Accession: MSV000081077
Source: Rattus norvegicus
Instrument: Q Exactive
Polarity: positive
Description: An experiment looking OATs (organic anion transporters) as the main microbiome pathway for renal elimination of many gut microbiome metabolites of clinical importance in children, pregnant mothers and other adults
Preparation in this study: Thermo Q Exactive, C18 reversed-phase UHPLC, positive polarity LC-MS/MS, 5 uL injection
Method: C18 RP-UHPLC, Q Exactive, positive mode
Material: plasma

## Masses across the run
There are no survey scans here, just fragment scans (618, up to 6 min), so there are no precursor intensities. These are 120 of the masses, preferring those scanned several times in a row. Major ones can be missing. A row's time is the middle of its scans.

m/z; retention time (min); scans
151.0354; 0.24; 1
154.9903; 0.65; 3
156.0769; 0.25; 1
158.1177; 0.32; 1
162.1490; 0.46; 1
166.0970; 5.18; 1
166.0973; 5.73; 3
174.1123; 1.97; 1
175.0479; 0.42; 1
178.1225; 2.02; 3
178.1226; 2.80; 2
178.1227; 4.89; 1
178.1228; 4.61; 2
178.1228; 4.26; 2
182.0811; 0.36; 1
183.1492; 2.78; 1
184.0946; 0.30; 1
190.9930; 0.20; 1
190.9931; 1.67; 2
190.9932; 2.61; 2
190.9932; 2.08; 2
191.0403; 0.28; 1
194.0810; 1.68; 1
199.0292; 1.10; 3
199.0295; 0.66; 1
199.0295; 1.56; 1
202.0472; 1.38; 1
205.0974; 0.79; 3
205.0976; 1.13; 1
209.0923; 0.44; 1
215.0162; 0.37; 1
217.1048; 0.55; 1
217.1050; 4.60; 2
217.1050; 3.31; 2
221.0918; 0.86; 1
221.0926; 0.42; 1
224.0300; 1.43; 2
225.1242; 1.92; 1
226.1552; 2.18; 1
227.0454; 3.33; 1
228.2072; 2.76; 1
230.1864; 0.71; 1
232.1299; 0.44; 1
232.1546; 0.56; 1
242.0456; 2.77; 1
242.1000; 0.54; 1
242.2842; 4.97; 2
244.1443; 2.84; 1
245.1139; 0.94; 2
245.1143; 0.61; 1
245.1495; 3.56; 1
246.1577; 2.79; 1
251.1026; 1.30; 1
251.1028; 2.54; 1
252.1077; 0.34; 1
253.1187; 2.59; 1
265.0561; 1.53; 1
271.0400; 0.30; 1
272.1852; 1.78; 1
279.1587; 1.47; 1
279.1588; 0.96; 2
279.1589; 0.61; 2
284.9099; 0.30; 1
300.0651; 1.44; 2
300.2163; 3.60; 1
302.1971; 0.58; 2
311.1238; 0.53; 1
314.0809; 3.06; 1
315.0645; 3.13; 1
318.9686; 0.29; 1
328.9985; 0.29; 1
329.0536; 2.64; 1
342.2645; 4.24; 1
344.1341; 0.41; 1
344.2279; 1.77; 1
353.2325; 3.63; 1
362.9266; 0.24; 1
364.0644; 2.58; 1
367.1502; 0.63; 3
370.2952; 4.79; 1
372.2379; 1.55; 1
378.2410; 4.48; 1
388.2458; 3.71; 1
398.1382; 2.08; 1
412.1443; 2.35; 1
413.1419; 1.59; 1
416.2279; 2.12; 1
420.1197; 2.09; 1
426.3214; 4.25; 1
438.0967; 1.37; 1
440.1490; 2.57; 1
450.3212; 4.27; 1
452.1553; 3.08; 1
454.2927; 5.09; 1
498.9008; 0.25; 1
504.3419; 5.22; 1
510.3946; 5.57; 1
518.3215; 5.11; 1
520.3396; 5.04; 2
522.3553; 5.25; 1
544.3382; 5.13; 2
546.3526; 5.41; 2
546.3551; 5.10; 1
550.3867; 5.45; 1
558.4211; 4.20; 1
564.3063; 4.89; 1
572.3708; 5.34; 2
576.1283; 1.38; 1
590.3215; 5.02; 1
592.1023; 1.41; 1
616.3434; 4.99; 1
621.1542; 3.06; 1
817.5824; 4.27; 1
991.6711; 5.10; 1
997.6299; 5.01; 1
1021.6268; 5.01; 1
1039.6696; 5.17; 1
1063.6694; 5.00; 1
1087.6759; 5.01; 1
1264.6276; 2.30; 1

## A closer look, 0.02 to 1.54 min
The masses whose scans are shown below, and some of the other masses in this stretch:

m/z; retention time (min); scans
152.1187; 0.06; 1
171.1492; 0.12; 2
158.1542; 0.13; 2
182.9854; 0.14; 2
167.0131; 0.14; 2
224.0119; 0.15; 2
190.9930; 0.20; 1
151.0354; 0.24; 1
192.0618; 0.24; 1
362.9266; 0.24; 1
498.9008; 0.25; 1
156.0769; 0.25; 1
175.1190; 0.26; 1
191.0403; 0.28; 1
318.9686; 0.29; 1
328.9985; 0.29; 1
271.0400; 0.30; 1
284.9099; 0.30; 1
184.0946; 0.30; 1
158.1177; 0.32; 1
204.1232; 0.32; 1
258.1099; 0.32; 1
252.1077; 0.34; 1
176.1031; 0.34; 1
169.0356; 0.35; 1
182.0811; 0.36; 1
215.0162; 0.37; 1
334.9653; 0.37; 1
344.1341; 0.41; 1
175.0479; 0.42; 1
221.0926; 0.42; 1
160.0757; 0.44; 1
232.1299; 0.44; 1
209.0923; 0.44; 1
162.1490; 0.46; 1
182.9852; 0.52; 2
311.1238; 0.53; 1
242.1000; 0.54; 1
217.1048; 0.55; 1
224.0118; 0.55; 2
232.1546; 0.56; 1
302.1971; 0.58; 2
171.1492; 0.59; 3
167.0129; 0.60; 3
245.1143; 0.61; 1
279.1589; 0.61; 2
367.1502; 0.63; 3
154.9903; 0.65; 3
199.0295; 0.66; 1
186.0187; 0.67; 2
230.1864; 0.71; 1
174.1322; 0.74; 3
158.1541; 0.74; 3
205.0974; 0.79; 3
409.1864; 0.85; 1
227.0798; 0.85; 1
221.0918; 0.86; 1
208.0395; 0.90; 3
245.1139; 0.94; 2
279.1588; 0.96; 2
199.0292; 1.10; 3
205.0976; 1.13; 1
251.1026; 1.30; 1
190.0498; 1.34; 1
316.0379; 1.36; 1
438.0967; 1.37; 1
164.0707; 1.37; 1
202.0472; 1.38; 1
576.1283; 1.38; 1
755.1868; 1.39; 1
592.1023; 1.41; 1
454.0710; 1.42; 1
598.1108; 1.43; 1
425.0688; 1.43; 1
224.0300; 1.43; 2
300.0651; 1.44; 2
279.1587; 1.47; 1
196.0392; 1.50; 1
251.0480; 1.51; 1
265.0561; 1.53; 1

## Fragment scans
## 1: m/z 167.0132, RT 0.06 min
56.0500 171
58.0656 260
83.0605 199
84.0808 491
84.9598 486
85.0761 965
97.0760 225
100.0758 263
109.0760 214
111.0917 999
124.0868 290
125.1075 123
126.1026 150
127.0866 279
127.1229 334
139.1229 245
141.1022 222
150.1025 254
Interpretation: Formula: undetermined. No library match.

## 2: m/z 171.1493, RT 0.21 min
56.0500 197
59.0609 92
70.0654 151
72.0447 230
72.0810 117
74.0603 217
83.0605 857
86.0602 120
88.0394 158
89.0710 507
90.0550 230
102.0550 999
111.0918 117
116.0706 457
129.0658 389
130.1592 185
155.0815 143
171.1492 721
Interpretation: The ion is C9H19N2O+. A better scan would help confirm this.

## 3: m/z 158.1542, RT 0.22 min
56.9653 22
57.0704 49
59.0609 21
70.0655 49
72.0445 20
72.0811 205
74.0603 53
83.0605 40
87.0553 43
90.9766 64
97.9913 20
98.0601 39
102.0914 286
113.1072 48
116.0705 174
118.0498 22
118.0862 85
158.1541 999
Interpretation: Losses from the precursor: C4H8 to 102.0914. Likely formula C9H19NO ([M+H]+, ion C9H20NO+). Estimated probability 0.78.

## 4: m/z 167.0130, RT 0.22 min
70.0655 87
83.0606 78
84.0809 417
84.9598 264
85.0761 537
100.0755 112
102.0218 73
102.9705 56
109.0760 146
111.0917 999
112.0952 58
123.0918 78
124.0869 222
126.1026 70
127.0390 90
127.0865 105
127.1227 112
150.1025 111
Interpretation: Probably not a sample metabolite as such: calcium adduct ion, CaC5H7N2O2+. A better scan would help confirm this. Estimated probability 0.87.

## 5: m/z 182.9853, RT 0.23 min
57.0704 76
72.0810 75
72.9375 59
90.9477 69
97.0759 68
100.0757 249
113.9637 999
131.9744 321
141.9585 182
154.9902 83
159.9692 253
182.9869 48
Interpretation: Reads as inorganic or metal-containing ion. Estimated probability 0.80.

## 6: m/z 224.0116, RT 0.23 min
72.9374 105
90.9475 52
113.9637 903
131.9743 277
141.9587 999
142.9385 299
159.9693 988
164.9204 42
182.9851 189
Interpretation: Reads as inorganic or metal-containing ion. Estimated probability 0.80.

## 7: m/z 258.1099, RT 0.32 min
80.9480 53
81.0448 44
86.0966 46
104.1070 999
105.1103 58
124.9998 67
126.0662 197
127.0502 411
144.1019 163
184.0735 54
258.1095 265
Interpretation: The ion is C8H21NO6P+. Estimated probability 1.00. Class: Glycerophospholipids.

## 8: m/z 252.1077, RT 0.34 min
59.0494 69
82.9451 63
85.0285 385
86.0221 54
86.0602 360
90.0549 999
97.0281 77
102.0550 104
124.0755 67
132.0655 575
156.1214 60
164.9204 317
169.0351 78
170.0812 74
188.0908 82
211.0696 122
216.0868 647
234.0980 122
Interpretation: Likely formula C9H17NO7 ([M+H]+, ion C9H18NO7+). Estimated probability 0.94.
Ranked candidates for C9H17NO7 [M+H]+:
- CC(NC(C=O)C(O)C(O)C(O)CO)C(=O)O 10%
- N-(1-deoxy-fructopyranos-1-yl)-alanine betaine, CC(NCC1(O)OCC(O)C(O)C1O)C(=O)O 6%
- N-(1-Deoxy-1-fructosyl)alanine, CC(NCC1(O)OC(CO)C(O)C1O)C(=O)O 5%
- not listed 79%

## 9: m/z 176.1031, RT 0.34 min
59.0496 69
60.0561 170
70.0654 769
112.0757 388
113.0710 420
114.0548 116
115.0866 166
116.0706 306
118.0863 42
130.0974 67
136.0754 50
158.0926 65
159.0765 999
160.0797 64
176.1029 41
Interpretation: Tentative: Citrulline (C6H13N3O3, [M+H]+), NC(=O)NCCCC(N)C(=O)O, or a close isomer. Class: Organic acids and derivatives > Carboxylic acids and derivatives.

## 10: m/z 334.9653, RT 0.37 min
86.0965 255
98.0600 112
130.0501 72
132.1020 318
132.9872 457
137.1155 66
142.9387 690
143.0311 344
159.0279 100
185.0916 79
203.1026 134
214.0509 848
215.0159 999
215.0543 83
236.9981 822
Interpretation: Fragments with one fitting formula: 132.1020 C6H14NO2+, 130.0501 C5H8NO3+, 98.0600 C5H8NO+, 86.0965 C5H12N+. Often a marker: 86.0965 (leucine or isoleucine immonium); isomers are possible. Formula: undetermined. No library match.

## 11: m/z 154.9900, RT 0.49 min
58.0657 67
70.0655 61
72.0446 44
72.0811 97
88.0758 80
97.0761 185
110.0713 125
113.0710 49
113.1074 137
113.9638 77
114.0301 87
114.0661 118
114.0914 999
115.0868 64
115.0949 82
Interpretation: Probably not a sample metabolite as such: iron adduct ion, FeC4H7N2O+. A better scan would help confirm this. Estimated probability 0.90.

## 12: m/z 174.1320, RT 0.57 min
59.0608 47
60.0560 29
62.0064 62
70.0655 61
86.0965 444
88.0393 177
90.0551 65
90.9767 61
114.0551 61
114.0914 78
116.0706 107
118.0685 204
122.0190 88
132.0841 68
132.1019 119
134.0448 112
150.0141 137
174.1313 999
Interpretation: Losses from the precursor: C3H6 to 132.0841, C4H8 to 118.0685. Ion formula probably C9H20NS+. A better scan would help confirm this.

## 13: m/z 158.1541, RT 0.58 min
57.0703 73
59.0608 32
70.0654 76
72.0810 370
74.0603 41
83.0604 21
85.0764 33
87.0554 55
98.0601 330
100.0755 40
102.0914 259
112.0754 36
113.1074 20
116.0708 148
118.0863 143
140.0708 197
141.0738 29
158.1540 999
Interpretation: Losses from the precursor: C4H8 to 102.0914. Likely formula C9H19NO ([M+H]+, ion C9H20NO+).

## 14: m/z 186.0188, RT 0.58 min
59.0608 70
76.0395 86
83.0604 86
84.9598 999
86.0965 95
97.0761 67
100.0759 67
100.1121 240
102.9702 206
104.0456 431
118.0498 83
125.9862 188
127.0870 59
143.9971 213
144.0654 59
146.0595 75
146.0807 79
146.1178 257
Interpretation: Ion formula probably C10H4NO3+. Possibly formed in the source. Some main peaks are unassigned, so the spectrum may be mixed.

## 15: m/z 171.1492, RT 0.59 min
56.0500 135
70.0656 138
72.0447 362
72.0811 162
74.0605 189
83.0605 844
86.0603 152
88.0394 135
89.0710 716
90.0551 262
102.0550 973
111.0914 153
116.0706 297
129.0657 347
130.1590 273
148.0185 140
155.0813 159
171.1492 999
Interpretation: Likely formula C9H18N2O ([M+H]+, ion C9H19N2O+). A better scan would help confirm this. Estimated probability 0.85.

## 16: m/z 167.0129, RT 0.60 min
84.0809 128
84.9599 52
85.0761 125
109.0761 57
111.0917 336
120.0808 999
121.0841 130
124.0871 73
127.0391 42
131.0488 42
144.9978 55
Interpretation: Formula: undetermined. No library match.

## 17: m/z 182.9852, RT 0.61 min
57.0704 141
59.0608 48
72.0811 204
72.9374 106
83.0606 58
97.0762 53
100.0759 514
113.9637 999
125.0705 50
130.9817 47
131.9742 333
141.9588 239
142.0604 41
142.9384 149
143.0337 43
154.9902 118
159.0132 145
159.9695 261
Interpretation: Reads as inorganic or metal-containing ion. A better scan would help confirm this. Estimated probability 0.78.

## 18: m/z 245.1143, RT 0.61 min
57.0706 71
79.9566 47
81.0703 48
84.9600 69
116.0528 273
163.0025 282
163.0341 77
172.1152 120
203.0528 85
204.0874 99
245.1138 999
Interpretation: Ion formula probably C11H21N2S2+. A better scan would help confirm this. Estimated probability 0.82.

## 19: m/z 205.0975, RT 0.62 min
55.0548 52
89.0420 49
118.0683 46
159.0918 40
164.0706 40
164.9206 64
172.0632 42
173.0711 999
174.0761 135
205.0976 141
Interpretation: Losses from the precursor: CH4O to 173.0711. Likely formula C11H12N2O2 ([M+H]+, ion C11H13N2O2+). Estimated probability 0.82.

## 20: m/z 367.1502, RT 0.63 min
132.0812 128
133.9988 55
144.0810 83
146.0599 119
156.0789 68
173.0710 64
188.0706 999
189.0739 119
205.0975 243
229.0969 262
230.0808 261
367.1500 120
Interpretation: Losses from the precursor: C6H10O5 to 205.0975. Likely formula C17H22N2O7 ([M+H]+, ion C17H23N2O7+). Estimated probability 0.98.
Ranked candidates for C17H22N2O7 [M+H]+:
- Tryptophan 2-C-mannoside, NC(Cc1c(C2OC(CO)C(O)C(O)C2O)[nH]c2ccccc12)C(=O)O 11%
- 1-beta-D-Glucopyranosyl-L-tryptophan, NC(Cc1cn(C2OC(CO)C(O)C(O)C2O)c2ccccc12)C(=O)O 6%
- not listed 83%

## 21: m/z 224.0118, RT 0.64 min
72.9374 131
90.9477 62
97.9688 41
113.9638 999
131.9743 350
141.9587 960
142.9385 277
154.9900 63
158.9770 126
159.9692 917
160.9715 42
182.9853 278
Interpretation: Reads as inorganic or metal-containing ion. Estimated probability 0.80.

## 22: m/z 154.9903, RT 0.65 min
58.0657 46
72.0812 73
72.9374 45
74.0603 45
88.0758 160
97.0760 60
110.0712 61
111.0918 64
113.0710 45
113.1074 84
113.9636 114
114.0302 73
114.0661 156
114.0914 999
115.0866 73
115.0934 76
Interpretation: Probably not a sample metabolite as such: iron adduct ion, FeC4H7N2O+. A better scan would help confirm this. Estimated probability 0.90.

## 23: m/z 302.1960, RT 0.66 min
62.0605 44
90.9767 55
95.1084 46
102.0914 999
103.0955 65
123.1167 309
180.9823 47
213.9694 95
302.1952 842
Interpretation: Tentatively CC1(C)CC(OC(=O)CCC(=O)O)CC(C)(C)N1CCO (C15H27NO5, [M+H]+). Estimated probability 0.63.
Ranked candidates for C15H27NO5 [M+H]+:
- CC1(C)CC(OC(=O)CCC(=O)O)CC(C)(C)N1CCO 63%
- CC1(C)CC(O)CC(C)(C)N1CCOC(=O)CCC(=O)O 5%
- CCON1C(C)(C)CC(OC(=O)CCC(=O)O)CC1(C)C 4%
- CC(O)N1C(C)(C)CC(OC(=O)CCC(=O)O)CC1(C)C 3%
- not listed 25%

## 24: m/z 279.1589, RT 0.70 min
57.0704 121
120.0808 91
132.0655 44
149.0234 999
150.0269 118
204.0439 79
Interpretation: [M+H]+ of C16H22O4; a weak lead is Dibutyl phthalate, CCCCOC(=O)c1ccccc1C(=O)OCCCC or something close to it. Estimated probability 0.57. Class: Benzene and substituted derivatives.

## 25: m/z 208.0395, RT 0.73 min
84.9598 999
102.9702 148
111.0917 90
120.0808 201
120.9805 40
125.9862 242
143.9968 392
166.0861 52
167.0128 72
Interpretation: Probably not a sample metabolite as such: calcium adduct ion, CaC7H10N3O2+. Estimated probability 0.80.

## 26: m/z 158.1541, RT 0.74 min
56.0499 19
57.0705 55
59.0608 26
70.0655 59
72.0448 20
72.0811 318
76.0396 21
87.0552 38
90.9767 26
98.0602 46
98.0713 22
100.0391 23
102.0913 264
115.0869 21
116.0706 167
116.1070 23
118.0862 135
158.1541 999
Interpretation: Losses from the precursor: C4H8 to 102.0913. Likely formula C9H19NO ([M+H]+, ion C9H20NO+). Estimated probability 0.78.

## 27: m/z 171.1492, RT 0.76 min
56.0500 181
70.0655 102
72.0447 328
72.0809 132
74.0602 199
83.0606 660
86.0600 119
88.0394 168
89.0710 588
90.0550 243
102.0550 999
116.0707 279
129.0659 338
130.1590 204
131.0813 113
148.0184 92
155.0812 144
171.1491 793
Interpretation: Ion formula probably C9H19N2O+. The call may need more than this one scan.

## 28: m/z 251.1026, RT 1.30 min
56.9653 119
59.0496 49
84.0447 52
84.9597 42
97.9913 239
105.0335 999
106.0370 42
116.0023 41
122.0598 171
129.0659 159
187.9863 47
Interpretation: Losses from the precursor: C5H7NO3 to 122.0598. Likely 5-amino-2-benzamido-5-oxopentanoic acid, NC(=O)CCC(NC(=O)c1ccccc1)C(=O)O (C12H14N2O4, [M+H]+). Estimated probability 0.73. Class: Carboxylic acids and derivatives.
Ranked candidates for C12H14N2O4 [M+H]+:
- 5-amino-2-benzamido-5-oxopentanoic acid, NC(=O)CCC(NC(=O)c1ccccc1)C(=O)O 73%
- not listed 27%

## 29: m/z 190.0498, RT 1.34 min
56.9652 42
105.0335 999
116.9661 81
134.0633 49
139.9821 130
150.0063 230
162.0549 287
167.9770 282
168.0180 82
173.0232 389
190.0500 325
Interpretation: The ion is C10H8NO3+. Possibly formed in the source. Estimated probability 0.99.

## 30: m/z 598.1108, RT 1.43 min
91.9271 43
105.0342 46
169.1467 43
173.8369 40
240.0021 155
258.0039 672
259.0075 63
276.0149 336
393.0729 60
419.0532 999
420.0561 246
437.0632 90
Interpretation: Ranked ion formulas (unconfirmed): C28H25NO12P+ 0.09. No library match.

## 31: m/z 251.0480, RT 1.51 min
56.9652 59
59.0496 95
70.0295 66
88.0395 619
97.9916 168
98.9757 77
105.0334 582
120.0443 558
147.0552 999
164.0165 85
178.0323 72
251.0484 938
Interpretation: Likely formula C11H10N2O3S ([M+H]+, ion C11H11N2O3S+). Estimated probability 0.77.
Ranked candidates for C11H10N2O3S [M+H]+:
- O=C(O)C1CSC(c2nc3ccccc3o2)N1 (in silico) 5%
- O=C(O)C1CSC2(N1)C(=O)Nc1ccccc12 3%
- O=C(O)C1CSC2Nc3ccccc3C(=O)N21 (in silico) 3%
- not listed 89%

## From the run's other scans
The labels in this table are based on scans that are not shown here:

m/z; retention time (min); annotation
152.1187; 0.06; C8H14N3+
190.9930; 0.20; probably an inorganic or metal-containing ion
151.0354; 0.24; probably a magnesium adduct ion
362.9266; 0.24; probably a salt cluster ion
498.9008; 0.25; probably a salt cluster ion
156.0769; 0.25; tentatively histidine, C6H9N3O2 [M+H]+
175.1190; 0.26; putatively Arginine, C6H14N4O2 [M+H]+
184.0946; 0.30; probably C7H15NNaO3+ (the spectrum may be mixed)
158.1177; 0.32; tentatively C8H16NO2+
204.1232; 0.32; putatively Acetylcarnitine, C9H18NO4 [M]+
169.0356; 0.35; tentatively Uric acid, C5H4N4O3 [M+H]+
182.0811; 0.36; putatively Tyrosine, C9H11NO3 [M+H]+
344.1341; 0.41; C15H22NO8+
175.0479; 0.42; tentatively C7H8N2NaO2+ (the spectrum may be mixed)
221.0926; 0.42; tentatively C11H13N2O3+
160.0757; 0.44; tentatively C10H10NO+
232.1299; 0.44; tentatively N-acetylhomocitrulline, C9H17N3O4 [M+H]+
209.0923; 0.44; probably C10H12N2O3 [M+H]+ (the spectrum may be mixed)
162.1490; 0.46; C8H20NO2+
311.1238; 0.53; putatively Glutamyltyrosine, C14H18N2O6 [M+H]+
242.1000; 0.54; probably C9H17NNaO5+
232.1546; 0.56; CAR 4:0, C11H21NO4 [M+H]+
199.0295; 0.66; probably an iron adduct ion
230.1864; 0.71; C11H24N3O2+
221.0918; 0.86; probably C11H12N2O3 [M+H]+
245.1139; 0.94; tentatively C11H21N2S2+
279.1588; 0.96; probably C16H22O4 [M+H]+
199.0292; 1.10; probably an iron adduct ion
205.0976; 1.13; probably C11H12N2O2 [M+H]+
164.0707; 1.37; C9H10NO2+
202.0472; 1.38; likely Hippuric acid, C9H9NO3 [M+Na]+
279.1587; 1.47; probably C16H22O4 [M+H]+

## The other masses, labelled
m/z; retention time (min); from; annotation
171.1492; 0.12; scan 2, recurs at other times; probably C9H19N2O+ (perhaps background, or a peak's tail)
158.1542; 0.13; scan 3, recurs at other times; probably C9H19NO [M+H]+ (perhaps background, or a peak's tail)
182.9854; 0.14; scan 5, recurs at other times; probably an inorganic or metal-containing ion (perhaps background, or a peak's tail)
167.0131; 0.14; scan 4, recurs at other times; probably a calcium adduct ion (perhaps background, or a peak's tail)
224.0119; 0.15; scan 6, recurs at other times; probably an inorganic or metal-containing ion (perhaps background, or a peak's tail)
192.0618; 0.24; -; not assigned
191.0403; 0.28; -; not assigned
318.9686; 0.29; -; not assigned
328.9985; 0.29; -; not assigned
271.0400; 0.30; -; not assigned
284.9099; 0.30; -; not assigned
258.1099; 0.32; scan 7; C8H21NO6P+
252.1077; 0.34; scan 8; probably C9H17NO7 [M+H]+
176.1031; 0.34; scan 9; tentatively Citrulline or an isomer, C6H13N3O3 [M+H]+
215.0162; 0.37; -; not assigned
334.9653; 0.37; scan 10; not assigned
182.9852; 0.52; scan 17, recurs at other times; probably an inorganic or metal-containing ion (perhaps background, or a peak's tail)
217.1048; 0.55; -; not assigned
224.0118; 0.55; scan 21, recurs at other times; probably an inorganic or metal-containing ion (perhaps background, or a peak's tail)
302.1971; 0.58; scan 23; tentatively CC1(C)CC(OC(=O)CCC(=O)O)CC(C)(C)N1CCO, C15H27NO5 [M+H]+, usually a lab contaminant
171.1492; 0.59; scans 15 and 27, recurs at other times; probably C9H18N2O [M+H]+ (perhaps background, or a peak's tail)
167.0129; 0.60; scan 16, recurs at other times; not assigned (perhaps background, or a peak's tail)
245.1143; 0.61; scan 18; tentatively C11H21N2S2+
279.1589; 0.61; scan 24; tentatively Dibutyl phthalate or an isomer, C16H22O4 [M+H]+, usually a lab contaminant
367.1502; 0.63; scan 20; probably C17H22N2O7 [M+H]+
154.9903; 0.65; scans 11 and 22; probably an iron adduct ion
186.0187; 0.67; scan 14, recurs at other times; tentatively C10H4NO3+ (the spectrum may be mixed) (perhaps background, or a peak's tail)
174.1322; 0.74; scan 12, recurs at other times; tentatively C9H20NS+ (perhaps background, or a peak's tail)
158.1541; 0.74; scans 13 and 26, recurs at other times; probably C9H19NO [M+H]+ (perhaps background, or a peak's tail)
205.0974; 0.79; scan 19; probably C11H12N2O2 [M+H]+
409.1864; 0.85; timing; probably [2M+H]+ of the molecule that gives 205.0974 (C11H12N2O2)
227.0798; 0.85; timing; probably [M+Na]+ of the molecule that gives 205.0974 (C11H12N2O2)
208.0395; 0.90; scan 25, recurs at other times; probably a calcium adduct ion (perhaps background, or a peak's tail)
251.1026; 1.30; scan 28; likely 5-amino-2-benzamido-5-oxopentanoic acid, C12H14N2O4 [M+H]+
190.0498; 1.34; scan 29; C10H8NO3+
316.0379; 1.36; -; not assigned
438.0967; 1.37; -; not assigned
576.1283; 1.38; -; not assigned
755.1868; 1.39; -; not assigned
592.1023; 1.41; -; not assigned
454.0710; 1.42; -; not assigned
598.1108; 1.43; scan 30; not assigned
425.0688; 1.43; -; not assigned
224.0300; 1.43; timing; probably [M+2Na-H]+ of the molecule that gives 202.0472 (likely Hippuric acid)
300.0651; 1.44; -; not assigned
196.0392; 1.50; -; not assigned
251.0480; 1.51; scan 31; probably C11H10N2O3S [M+H]+
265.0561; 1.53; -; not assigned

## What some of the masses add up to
- At 0.79 min, 3 masses probably come from one molecule, C11H12N2O2: 205.0974 [M+H]+, 227.0798 [M+Na]+ and 409.1864 [2M+H]+.
- At 1.38 min, 2 masses probably come from one molecule, likely Hippuric acid (C9H9NO3): 202.0472 [M+Na]+ and 224.0300 [M+2Na-H]+.